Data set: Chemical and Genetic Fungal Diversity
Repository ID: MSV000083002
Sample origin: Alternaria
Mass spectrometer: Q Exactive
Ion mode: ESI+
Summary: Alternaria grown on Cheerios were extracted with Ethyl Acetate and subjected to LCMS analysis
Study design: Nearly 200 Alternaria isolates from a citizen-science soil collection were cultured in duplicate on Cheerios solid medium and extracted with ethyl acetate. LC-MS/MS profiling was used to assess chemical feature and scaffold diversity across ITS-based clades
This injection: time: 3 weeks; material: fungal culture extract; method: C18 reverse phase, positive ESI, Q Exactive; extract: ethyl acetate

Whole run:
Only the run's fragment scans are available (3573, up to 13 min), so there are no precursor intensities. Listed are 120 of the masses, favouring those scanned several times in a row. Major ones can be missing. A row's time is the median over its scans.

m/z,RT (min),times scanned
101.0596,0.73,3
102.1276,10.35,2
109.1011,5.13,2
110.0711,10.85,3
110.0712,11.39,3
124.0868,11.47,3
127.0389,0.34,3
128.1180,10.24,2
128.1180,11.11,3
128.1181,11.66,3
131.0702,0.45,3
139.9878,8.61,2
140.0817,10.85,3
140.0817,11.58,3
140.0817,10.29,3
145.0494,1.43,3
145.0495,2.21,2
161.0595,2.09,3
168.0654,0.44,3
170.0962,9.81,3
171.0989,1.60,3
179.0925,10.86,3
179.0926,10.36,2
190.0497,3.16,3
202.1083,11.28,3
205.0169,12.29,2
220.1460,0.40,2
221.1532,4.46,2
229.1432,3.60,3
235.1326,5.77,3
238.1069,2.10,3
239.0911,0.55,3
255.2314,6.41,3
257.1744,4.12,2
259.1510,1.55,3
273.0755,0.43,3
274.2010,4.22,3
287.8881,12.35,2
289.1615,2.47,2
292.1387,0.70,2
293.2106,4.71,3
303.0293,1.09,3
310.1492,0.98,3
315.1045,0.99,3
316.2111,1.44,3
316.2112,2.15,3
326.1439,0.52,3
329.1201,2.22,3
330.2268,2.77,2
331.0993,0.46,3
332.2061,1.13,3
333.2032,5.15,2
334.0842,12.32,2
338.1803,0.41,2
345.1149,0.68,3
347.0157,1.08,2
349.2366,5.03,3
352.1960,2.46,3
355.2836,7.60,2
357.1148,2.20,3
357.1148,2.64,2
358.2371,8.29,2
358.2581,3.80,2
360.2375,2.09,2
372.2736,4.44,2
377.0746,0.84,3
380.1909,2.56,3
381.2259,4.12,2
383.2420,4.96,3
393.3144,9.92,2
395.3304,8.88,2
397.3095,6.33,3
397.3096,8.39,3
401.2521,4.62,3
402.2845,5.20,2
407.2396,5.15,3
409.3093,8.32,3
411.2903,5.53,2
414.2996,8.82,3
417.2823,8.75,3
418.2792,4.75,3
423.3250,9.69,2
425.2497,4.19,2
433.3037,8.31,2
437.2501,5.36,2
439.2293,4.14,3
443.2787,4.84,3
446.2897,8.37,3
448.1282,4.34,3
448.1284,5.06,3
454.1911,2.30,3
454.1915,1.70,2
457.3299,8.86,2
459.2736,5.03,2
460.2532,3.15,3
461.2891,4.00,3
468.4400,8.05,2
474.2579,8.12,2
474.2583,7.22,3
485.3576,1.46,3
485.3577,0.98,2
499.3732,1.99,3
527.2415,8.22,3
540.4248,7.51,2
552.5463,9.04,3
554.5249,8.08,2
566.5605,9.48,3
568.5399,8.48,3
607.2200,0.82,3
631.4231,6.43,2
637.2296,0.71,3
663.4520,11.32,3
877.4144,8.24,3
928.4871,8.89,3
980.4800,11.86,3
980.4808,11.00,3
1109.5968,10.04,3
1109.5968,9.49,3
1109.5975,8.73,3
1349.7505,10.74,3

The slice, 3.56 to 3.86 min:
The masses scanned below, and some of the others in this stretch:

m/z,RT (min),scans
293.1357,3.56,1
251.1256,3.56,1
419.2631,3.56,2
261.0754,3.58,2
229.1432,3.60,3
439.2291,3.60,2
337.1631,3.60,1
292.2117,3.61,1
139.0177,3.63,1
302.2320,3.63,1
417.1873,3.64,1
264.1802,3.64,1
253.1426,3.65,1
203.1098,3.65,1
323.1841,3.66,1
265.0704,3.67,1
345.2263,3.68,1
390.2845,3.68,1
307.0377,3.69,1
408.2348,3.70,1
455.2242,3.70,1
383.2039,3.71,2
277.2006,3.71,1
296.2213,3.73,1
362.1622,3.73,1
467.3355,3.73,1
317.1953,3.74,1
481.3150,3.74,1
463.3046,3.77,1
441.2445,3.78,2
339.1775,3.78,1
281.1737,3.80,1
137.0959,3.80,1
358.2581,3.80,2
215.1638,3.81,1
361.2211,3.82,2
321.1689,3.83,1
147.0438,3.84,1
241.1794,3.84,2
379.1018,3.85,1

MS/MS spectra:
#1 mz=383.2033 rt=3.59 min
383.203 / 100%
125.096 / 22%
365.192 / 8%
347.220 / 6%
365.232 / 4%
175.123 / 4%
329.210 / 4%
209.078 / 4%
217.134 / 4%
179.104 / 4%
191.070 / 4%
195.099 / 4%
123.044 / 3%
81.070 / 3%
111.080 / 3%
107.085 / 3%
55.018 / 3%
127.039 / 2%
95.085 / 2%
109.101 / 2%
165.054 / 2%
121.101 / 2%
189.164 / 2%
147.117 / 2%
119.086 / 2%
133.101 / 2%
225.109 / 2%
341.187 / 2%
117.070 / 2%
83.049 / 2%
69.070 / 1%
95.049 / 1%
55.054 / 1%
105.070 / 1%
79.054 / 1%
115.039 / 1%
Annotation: Best ion formula, uncertain: C18H32NaO7+. Estimated probability 0.53.
Fragment ions:
55.018: C3H3O+
55.054: C4H7+
69.070: C5H9+
79.054: C6H7+
81.070: C6H9+
83.049: C5H7O+
95.049: C6H7O+
95.085: C7H11+
105.070: C8H9+
107.085: C8H11+
109.101: C8H13+
111.080: C7H11O+
115.039: C5H7O3+
117.070: C9H9+
119.086: C9H11+
123.044: C7H7O2+
125.096: C8H13O+
127.039: C6H7O3+
133.101: C10H13+
147.117: C11H15+
165.054: C9H9O3+
179.104: C9H16NaO2+
189.164: C14H21+
191.070: C11H11O3+
195.099: C9H16NaO3+ (C9H16O4 lost)
209.078: C9H14NaO4+ (C9H18O3 lost)
225.109: C10H18NaO4+ (C8H14O3 lost)
365.192: C18H30NaO6+ (H2O lost)
383.203: precursor

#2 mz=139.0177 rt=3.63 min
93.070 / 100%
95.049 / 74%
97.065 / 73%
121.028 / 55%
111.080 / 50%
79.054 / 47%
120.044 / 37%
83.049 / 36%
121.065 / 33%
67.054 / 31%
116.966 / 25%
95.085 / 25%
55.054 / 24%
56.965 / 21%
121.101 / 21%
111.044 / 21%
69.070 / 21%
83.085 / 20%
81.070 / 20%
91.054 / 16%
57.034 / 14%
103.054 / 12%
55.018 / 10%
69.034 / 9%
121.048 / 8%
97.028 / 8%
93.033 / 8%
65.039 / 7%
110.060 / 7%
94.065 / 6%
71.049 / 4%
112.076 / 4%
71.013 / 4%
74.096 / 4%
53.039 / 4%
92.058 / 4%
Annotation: Low-mass fragments fit 65.039 C5H5+, 57.034 C3H5O+, 55.054 C4H7+.

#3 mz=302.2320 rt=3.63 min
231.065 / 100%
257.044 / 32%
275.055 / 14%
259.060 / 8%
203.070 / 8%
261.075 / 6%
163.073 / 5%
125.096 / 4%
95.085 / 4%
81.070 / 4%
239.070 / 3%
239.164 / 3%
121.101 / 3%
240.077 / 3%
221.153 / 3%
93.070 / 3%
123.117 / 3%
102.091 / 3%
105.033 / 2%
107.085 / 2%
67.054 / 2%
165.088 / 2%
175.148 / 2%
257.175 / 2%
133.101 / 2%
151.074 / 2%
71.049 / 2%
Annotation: C16H32NO4+; most likely C16H28O4 as [M+NH4]+. No structure assigned. Some main peaks are unassigned, so the spectrum may be mixed.

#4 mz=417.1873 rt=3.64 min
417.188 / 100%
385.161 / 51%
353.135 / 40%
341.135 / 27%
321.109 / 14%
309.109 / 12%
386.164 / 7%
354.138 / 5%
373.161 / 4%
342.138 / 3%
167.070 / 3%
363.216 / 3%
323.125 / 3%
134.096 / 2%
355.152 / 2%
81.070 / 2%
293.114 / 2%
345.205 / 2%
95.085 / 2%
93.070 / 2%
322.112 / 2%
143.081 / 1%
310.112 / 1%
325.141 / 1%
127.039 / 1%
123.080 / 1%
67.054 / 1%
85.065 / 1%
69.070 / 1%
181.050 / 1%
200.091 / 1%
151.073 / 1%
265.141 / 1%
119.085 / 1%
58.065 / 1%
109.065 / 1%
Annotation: Best ion formula, uncertain: C21H30NaO7+. Estimated probability 0.84.
Fragment ions:
81.070: C6H9+
167.070: C9H11O3+
341.135: C18H22NaO5+ (C3H8O2 lost)
355.152: C19H24NaO5+ (C2H6O2 lost)
373.161: C19H26NaO6+ (C2H4O lost)
385.161: C20H26NaO6+ (CH4O lost)
417.188: precursor

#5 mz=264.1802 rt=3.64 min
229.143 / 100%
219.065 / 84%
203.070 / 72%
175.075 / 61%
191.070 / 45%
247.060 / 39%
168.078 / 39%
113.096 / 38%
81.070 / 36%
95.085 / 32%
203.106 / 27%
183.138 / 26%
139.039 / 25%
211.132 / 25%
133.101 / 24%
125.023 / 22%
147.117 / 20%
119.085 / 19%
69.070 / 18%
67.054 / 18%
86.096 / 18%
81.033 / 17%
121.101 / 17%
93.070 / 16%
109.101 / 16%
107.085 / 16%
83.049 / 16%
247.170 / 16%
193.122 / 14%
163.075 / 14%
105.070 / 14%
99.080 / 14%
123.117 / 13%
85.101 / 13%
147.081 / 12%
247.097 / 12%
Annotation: Best ion formula, uncertain: C12H26NO5+. This ion alone may not settle the call. Estimated probability 0.62.
Fragment ions:
67.054: C5H7+
69.070: C5H9+ (C7H17NO5 lost)
81.033: C5H5O+
81.070: C6H9+
83.049: C5H7O+
85.101: C6H13+ (C6H13NO5 lost)
86.096: C5H12N+ (C7H14O5 lost)
93.070: C7H9+
95.085: C7H11+
99.080: C6H11O+ (C6H15NO4 lost)
105.070: C8H9+
107.085: C8H11+
109.101: C8H13+
113.096: C7H13O+ (C5H13NO4 lost)
119.085: C9H11+
123.117: C9H15+
125.023: C6H5O3+
133.101: C10H13+
139.039: C7H7O3+
147.081: C10H11O+
147.117: C11H15+
168.078: C9H12O3+•
183.138: C11H19O2+
193.122: C12H17O2+
211.132: C12H19O3+ (2 H2O + NH3 lost)
229.143: C12H21O4+ (H2O + NH3 lost)

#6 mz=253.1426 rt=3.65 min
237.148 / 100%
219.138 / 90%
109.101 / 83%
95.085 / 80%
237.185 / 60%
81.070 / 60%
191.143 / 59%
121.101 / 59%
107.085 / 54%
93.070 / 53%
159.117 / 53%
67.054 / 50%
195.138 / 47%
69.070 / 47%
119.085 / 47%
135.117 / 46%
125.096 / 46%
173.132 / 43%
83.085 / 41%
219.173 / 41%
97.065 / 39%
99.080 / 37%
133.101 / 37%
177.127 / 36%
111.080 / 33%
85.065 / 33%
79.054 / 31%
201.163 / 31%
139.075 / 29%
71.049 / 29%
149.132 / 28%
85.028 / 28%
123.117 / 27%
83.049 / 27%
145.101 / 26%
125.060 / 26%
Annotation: Best ion formula, uncertain: C14H21O4+. Estimated probability 0.79.
Fragment ions:
67.054: C5H7+ (C9H14O4 lost)
69.070: C5H9+ (C9H12O4 lost)
71.049: C4H7O+ (C10H14O3 lost)
79.054: C6H7+ (C8H14O4 lost)
81.070: C6H9+ (C8H12O4 lost)
83.049: C5H7O+ (C9H14O3 lost)
83.085: C6H11+ (C8H10O4 lost)
85.028: C4H5O2+ (C10H16O2 lost)
85.065: C5H9O+ (C9H12O3 lost)
93.070: C7H9+ (C7H12O4 lost)
95.085: C7H11+ (C7H10O4 lost)
97.065: C6H9O+ (C8H12O3 lost)
99.080: C6H11O+ (C8H10O3 lost)
107.085: C8H11+ (C6H10O4 lost)
109.101: C8H13+ (C6H8O4 lost)
111.080: C7H11O+ (C7H10O3 lost)
119.085: C9H11+ (C5H10O4 lost)
123.117: C9H15+ (C5H6O4 lost)
125.060: C7H9O2+ (C7H12O2 lost)
125.096: C8H13O+ (C6H8O3 lost)
133.101: C10H13+ (C4H8O4 lost)
135.117: C10H15+ (C4H6O4 lost)
139.075: C8H11O2+ (C6H10O2 lost)
145.101: C11H13+ (C3H8O4 lost)
149.132: C11H17+ (C3H4O4 lost)
159.117: C12H15+ (C2H6O4 lost)
173.132: C13H17+ (CH4O4 lost)
177.127: C12H17O+ (C2H4O3 lost)
191.143: C13H19O+ (CH2O3 lost)
195.138: C12H19O2+ (C2H2O2 lost)

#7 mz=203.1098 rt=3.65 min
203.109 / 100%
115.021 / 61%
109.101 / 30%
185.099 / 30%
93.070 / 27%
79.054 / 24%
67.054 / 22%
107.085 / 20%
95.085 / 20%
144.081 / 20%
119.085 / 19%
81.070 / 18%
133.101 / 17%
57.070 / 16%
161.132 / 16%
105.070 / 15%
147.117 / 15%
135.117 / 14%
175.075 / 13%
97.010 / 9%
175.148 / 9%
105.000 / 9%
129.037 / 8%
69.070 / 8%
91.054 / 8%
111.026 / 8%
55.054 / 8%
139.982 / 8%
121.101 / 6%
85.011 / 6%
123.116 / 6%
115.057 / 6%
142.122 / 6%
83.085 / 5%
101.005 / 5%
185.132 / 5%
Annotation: Precursor loses H2O to 185.099. Ranked ion formulas (unconfirmed): C10H19O2S+ 0.84. If C10H19O2S+: peaks explained: 185.099 C10H17OS+, 135.117 C10H15+, 133.101 C10H13+, 129.037 C6H9OS+, 123.116 C9H15+, 119.085 C9H11+, 115.057 C6H11S+, 115.021 C5H7OS+, 111.026 C6H7S+, 109.101 C8H13+, 107.085 C8H11+, 105.070 C8H9+, 105.000 C3H5O2S+, 101.005 C4H5OS+, 97.010 C5H5S+, 95.085 C7H11+, 93.070 C7H9+, 91.054 C7H7+, 85.011 C4H5S+, 83.085 C6H11+, 81.070 C6H9+, 79.054 C6H7+, 69.070 C5H9+, 67.054 C5H7+, 57.070 C4H9+, 55.054 C4H7+.

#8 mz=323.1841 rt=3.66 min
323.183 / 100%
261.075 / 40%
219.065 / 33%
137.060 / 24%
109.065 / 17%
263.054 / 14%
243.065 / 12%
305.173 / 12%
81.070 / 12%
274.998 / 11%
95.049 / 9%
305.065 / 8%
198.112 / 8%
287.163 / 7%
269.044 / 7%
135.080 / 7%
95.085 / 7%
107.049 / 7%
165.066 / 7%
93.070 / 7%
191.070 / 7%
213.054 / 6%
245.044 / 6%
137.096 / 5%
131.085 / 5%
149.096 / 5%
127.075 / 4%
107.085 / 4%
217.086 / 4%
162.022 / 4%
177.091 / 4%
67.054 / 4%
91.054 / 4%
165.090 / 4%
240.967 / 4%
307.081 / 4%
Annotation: Precursor loses H2O to 305.173, 2 H2O to 287.163. Low-mass fragments fit 149.096 C10H13O+, 137.096 C9H13O+, 137.060 C8H9O2+, 135.080 C9H11O+, 131.085 C10H11+, 127.075 C7H11O2+, 109.065 C7H9O+, 107.085 C8H11+, 107.049 C7H7O+, 95.085 C7H11+, 95.049 C6H7O+, 93.070 C7H9+, 91.054 C7H7+, 81.070 C6H9+, 67.054 C5H7+.

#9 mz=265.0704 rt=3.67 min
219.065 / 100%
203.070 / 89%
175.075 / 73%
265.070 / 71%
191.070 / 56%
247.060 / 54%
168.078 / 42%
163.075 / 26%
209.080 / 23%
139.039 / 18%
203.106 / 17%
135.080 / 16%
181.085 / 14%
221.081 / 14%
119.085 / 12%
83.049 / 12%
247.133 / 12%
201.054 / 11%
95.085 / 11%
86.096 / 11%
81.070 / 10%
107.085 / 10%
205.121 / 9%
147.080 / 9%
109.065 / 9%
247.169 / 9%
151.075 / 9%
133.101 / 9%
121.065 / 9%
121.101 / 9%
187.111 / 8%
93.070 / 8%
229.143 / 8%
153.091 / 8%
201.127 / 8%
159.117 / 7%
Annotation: Level 4: C13H13O6+.
Fragment ions:
81.070: C6H9+ (C7H4O6 lost)
83.049: C5H7O+ (C8H6O5 lost)
93.070: C7H9+ (C6H4O6 lost)
109.065: C7H9O+ (C6H4O5 lost)
119.085: C9H11+ (C4H2O6 lost)
121.065: C8H9O+ (C5H4O5 lost)
133.101: C10H13+ (C3O6 lost)
135.080: C9H11O+ (C4H2O5 lost)
139.039: C7H7O3+ (C6H6O3 lost)
147.080: C10H11O+ (C3H2O5 lost)
151.075: C9H11O2+ (C4H2O4 lost)
163.075: C10H11O2+ (C3H2O4 lost)
175.075: C11H11O2+ (C2H2O4 lost)
181.085: C10H13O3+ (C3O3 lost)
191.070: C11H11O3+ (C2H2O3 lost)
201.054: C12H9O3+ (CH2O2 + H2O lost)
203.070: C12H11O3+ (CH2O3 lost)
209.080: C11H13O4+ (C2O2 lost)
219.065: C12H11O4+ (CH2O2 lost)
221.081: C12H13O4+ (CO2 lost)
247.060: C13H11O5+ (H2O lost)
265.070: precursor

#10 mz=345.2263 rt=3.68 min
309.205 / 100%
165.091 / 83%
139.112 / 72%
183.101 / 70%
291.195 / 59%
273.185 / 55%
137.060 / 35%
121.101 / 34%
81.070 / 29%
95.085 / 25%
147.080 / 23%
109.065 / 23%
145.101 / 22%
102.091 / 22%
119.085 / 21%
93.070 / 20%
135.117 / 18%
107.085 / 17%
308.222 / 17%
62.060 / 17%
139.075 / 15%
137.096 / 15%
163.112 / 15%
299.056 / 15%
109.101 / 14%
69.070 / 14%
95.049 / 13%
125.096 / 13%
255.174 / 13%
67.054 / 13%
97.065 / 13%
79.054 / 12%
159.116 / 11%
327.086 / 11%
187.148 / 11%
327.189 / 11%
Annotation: C18H33O6+; most likely C18H32O6 as [M+H]+. No structure assigned. Estimated probability 0.97. Class: Fatty Acyls.
Fragment ions:
67.054: C5H7+
69.070: C5H9+
79.054: C6H7+
81.070: C6H9+
93.070: C7H9+
95.049: C6H7O+
95.085: C7H11+
97.065: C6H9O+
107.085: C8H11+
109.065: C7H9O+
109.101: C8H13+
119.085: C9H11+
125.096: C8H13O+
135.117: C10H15+
137.060: C8H9O2+
137.096: C9H13O+
139.075: C8H11O2+
139.112: C9H15O+
145.101: C11H13+
147.080: C10H11O+
159.116: C12H15+
163.112: C11H15O+
165.091: C10H13O2+
183.101: C10H15O3+ (C8H18O3 lost)
187.148: C14H19+
255.174: C18H23O+
273.185: C18H25O2+
291.195: C18H27O3+ (3 H2O lost)
309.205: C18H29O4+ (2 H2O lost)

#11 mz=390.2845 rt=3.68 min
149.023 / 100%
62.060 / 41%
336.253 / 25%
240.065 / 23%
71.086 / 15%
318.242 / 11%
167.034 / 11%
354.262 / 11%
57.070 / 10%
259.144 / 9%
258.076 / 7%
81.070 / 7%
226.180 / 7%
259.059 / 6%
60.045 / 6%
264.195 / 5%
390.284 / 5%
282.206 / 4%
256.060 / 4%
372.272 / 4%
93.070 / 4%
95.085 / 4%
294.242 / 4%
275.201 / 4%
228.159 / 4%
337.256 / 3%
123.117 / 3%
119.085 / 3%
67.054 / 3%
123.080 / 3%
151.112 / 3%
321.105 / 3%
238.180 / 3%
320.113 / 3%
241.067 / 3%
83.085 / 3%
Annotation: Best ion formula, uncertain: C20H40NO6+. Estimated probability 0.72.
Fragment ions:
57.070: C4H9+
60.045: C2H6NO+
62.060: C2H8NO+
71.086: C5H11+
81.070: C6H9+
93.070: C7H9+
95.085: C7H11+
149.023: C8H5O3+
167.034: C8H7O4+
226.180: C13H24NO2+ (C7H16O4 lost)
318.242: C20H32NO2+
336.253: C20H34NO3+ (3 H2O lost)
354.262: C20H36NO4+ (2 H2O lost)
390.284: precursor
Structure candidates for C20H39NO6 [M+H]+, most likely first:
0.32 sphingofungin B, CCCCCCC(O)CCCCCCC=CC(O)C(O)C(O)C(N)C(=O)O
0.68 other

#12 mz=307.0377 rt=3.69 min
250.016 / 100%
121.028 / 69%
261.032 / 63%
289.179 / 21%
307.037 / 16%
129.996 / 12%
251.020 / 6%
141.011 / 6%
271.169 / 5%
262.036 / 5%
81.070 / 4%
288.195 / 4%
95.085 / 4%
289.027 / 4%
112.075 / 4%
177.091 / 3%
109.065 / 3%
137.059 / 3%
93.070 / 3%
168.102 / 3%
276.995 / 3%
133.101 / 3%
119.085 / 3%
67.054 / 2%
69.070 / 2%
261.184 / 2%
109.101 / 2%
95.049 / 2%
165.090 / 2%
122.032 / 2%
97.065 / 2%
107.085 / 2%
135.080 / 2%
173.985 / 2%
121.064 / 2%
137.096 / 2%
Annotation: C13H11N2O5S+; most likely C13H10N2O5S as [M+H]+. No structure assigned. Estimated probability 1.00. Class: Carboxylic acids and derivatives.
Fragment ions:
121.028: C7H5O2+ (C6H6N2O3S lost)
129.996: C4H4NO2S+ (C9H7NO3 lost)
141.011: C5H5N2OS+ (C8H6O4 lost)
250.016: C11H8NO4S+ (C2H3NO lost)
261.032: C12H9N2O3S+ (CH2O2 lost)
289.027: C13H9N2O4S+ (H2O lost)
307.037: precursor

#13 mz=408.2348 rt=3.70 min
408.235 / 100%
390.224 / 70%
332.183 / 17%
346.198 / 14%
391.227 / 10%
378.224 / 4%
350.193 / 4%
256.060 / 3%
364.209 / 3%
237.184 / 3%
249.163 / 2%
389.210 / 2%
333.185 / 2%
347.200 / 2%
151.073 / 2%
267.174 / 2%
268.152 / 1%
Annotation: Best ion formula, uncertain: C20H35NNaO6+. Estimated probability 0.65.
Fragment ions:
237.184: C15H25O2+ (C5H10NNaO4 lost)
332.183: C17H27NNaO4+ (C3H8O2 lost)
346.198: C18H29NNaO4+ (C2H6O2 lost)
350.193: C17H29NNaO5+ (C3H6O lost)
364.209: C18H31NNaO5+ (C2H4O lost)
378.224: C19H33NNaO5+ (CH2O lost)
390.224: C20H33NNaO5+ (H2O lost)
408.235: precursor

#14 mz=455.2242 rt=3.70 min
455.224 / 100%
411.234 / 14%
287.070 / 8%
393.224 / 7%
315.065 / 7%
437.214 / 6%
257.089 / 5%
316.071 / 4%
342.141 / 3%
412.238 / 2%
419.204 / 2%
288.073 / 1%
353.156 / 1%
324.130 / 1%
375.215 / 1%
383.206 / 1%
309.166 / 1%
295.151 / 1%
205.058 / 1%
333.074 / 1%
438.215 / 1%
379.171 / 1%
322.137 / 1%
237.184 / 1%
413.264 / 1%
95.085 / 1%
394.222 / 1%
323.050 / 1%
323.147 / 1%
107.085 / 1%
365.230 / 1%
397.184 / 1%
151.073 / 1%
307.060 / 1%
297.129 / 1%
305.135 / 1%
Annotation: Best ion formula, uncertain: C21H36NaO9+.

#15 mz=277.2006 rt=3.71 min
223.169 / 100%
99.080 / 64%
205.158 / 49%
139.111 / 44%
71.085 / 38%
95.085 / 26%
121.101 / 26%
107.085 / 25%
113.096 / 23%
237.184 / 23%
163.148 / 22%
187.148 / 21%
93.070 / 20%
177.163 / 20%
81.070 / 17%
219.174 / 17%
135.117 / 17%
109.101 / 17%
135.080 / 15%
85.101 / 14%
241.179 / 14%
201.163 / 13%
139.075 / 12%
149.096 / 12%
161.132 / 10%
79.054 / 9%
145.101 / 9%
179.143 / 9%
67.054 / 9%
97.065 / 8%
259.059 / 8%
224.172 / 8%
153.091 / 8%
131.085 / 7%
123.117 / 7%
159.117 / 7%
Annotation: C14H29O5+; most likely C14H28O5 as [M+H]+. No structure assigned. Estimated probability 0.98.
Fragment ions:
67.054: C5H7+
71.085: C5H11+
79.054: C6H7+
81.070: C6H9+
85.101: C6H13+ (C8H16O5 lost)
93.070: C7H9+
95.085: C7H11+
97.065: C6H9O+
99.080: C6H11O+ (C8H18O4 lost)
107.085: C8H11+
109.101: C8H13+
113.096: C7H13O+ (C7H16O4 lost)
123.117: C9H15+
131.085: C10H11+
135.080: C9H11O+
135.117: C10H15+
139.075: C8H11O2+
139.111: C9H15O+
145.101: C11H13+
149.096: C10H13O+
159.117: C12H15+
161.132: C12H17+
163.148: C12H19+
177.163: C13H21+
179.143: C12H19O+
187.148: C14H19+
205.158: C14H21O+
223.169: C14H23O2+ (3 H2O lost)
241.179: C14H25O3+ (2 H2O lost)

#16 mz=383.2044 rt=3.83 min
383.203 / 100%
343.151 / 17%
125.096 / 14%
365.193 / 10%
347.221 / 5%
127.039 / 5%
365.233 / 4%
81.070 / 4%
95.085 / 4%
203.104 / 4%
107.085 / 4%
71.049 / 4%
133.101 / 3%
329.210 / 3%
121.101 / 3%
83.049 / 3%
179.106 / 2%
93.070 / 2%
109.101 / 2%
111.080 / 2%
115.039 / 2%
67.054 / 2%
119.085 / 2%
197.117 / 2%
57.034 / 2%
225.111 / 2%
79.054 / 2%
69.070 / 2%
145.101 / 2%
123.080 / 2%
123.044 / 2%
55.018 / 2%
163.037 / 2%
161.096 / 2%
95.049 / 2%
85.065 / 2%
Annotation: Low-mass fragments fit 145.101 C11H13+, 133.101 C10H13+, 127.039 C6H7O3+, 125.096 C8H13O+, 123.080 C8H11O+, 123.044 C7H7O2+, 119.085 C9H11+, 115.039 C5H7O3+, 111.080 C7H11O+, 109.101 C8H13+, 107.085 C8H11+, 95.085 C7H11+, 95.049 C6H7O+, 93.070 C7H9+, 85.065 C5H9O+, 83.049 C5H7O+, 81.070 C6H9+, 79.054 C6H7+, 71.049 C4H7O+, 69.070 C5H9+, 67.054 C5H7+, 57.034 C3H5O+, 55.018 C3H3O+.

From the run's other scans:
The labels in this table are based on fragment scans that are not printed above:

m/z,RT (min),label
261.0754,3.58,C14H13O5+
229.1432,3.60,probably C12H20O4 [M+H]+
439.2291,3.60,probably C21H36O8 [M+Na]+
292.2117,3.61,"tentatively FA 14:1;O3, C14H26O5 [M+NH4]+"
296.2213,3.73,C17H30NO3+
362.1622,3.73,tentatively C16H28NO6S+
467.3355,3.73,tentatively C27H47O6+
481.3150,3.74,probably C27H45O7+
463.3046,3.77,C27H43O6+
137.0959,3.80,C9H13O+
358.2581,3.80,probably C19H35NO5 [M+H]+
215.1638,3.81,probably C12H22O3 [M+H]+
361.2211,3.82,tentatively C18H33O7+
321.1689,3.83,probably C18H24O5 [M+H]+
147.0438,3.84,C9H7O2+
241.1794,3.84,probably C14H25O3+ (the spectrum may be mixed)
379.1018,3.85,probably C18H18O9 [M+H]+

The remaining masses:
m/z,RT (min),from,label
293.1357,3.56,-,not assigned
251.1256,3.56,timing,probably [M+Na]+ of the molecule that gives 229.1432 (C12H20O4)
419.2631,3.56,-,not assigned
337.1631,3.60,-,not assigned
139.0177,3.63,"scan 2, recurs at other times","not assigned (perhaps background, or a peak's tail)"
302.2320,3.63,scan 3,probably C16H28O4 [M+NH4]+ (the spectrum may be mixed)
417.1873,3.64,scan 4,tentatively C21H30NaO7+
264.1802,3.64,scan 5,tentatively C12H26NO5+
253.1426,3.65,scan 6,tentatively C14H21O4+
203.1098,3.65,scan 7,not assigned
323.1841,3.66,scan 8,not assigned
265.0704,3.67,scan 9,C13H13O6+
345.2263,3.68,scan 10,probably C18H32O6 [M+H]+
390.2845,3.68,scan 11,tentatively C20H40NO6+
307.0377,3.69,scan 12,probably C13H10N2O5S [M+H]+
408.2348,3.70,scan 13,tentatively C20H35NNaO6+
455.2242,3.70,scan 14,tentatively C21H36NaO9+
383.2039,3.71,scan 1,tentatively C18H32NaO7+
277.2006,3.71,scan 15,probably C14H28O5 [M+H]+
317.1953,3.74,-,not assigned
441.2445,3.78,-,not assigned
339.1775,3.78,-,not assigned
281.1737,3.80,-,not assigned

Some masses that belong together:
- At 3.60 min, 2 masses probably come from one molecule, C12H20O4: 229.1432 [M+H]+ and 251.1256 [M+Na]+.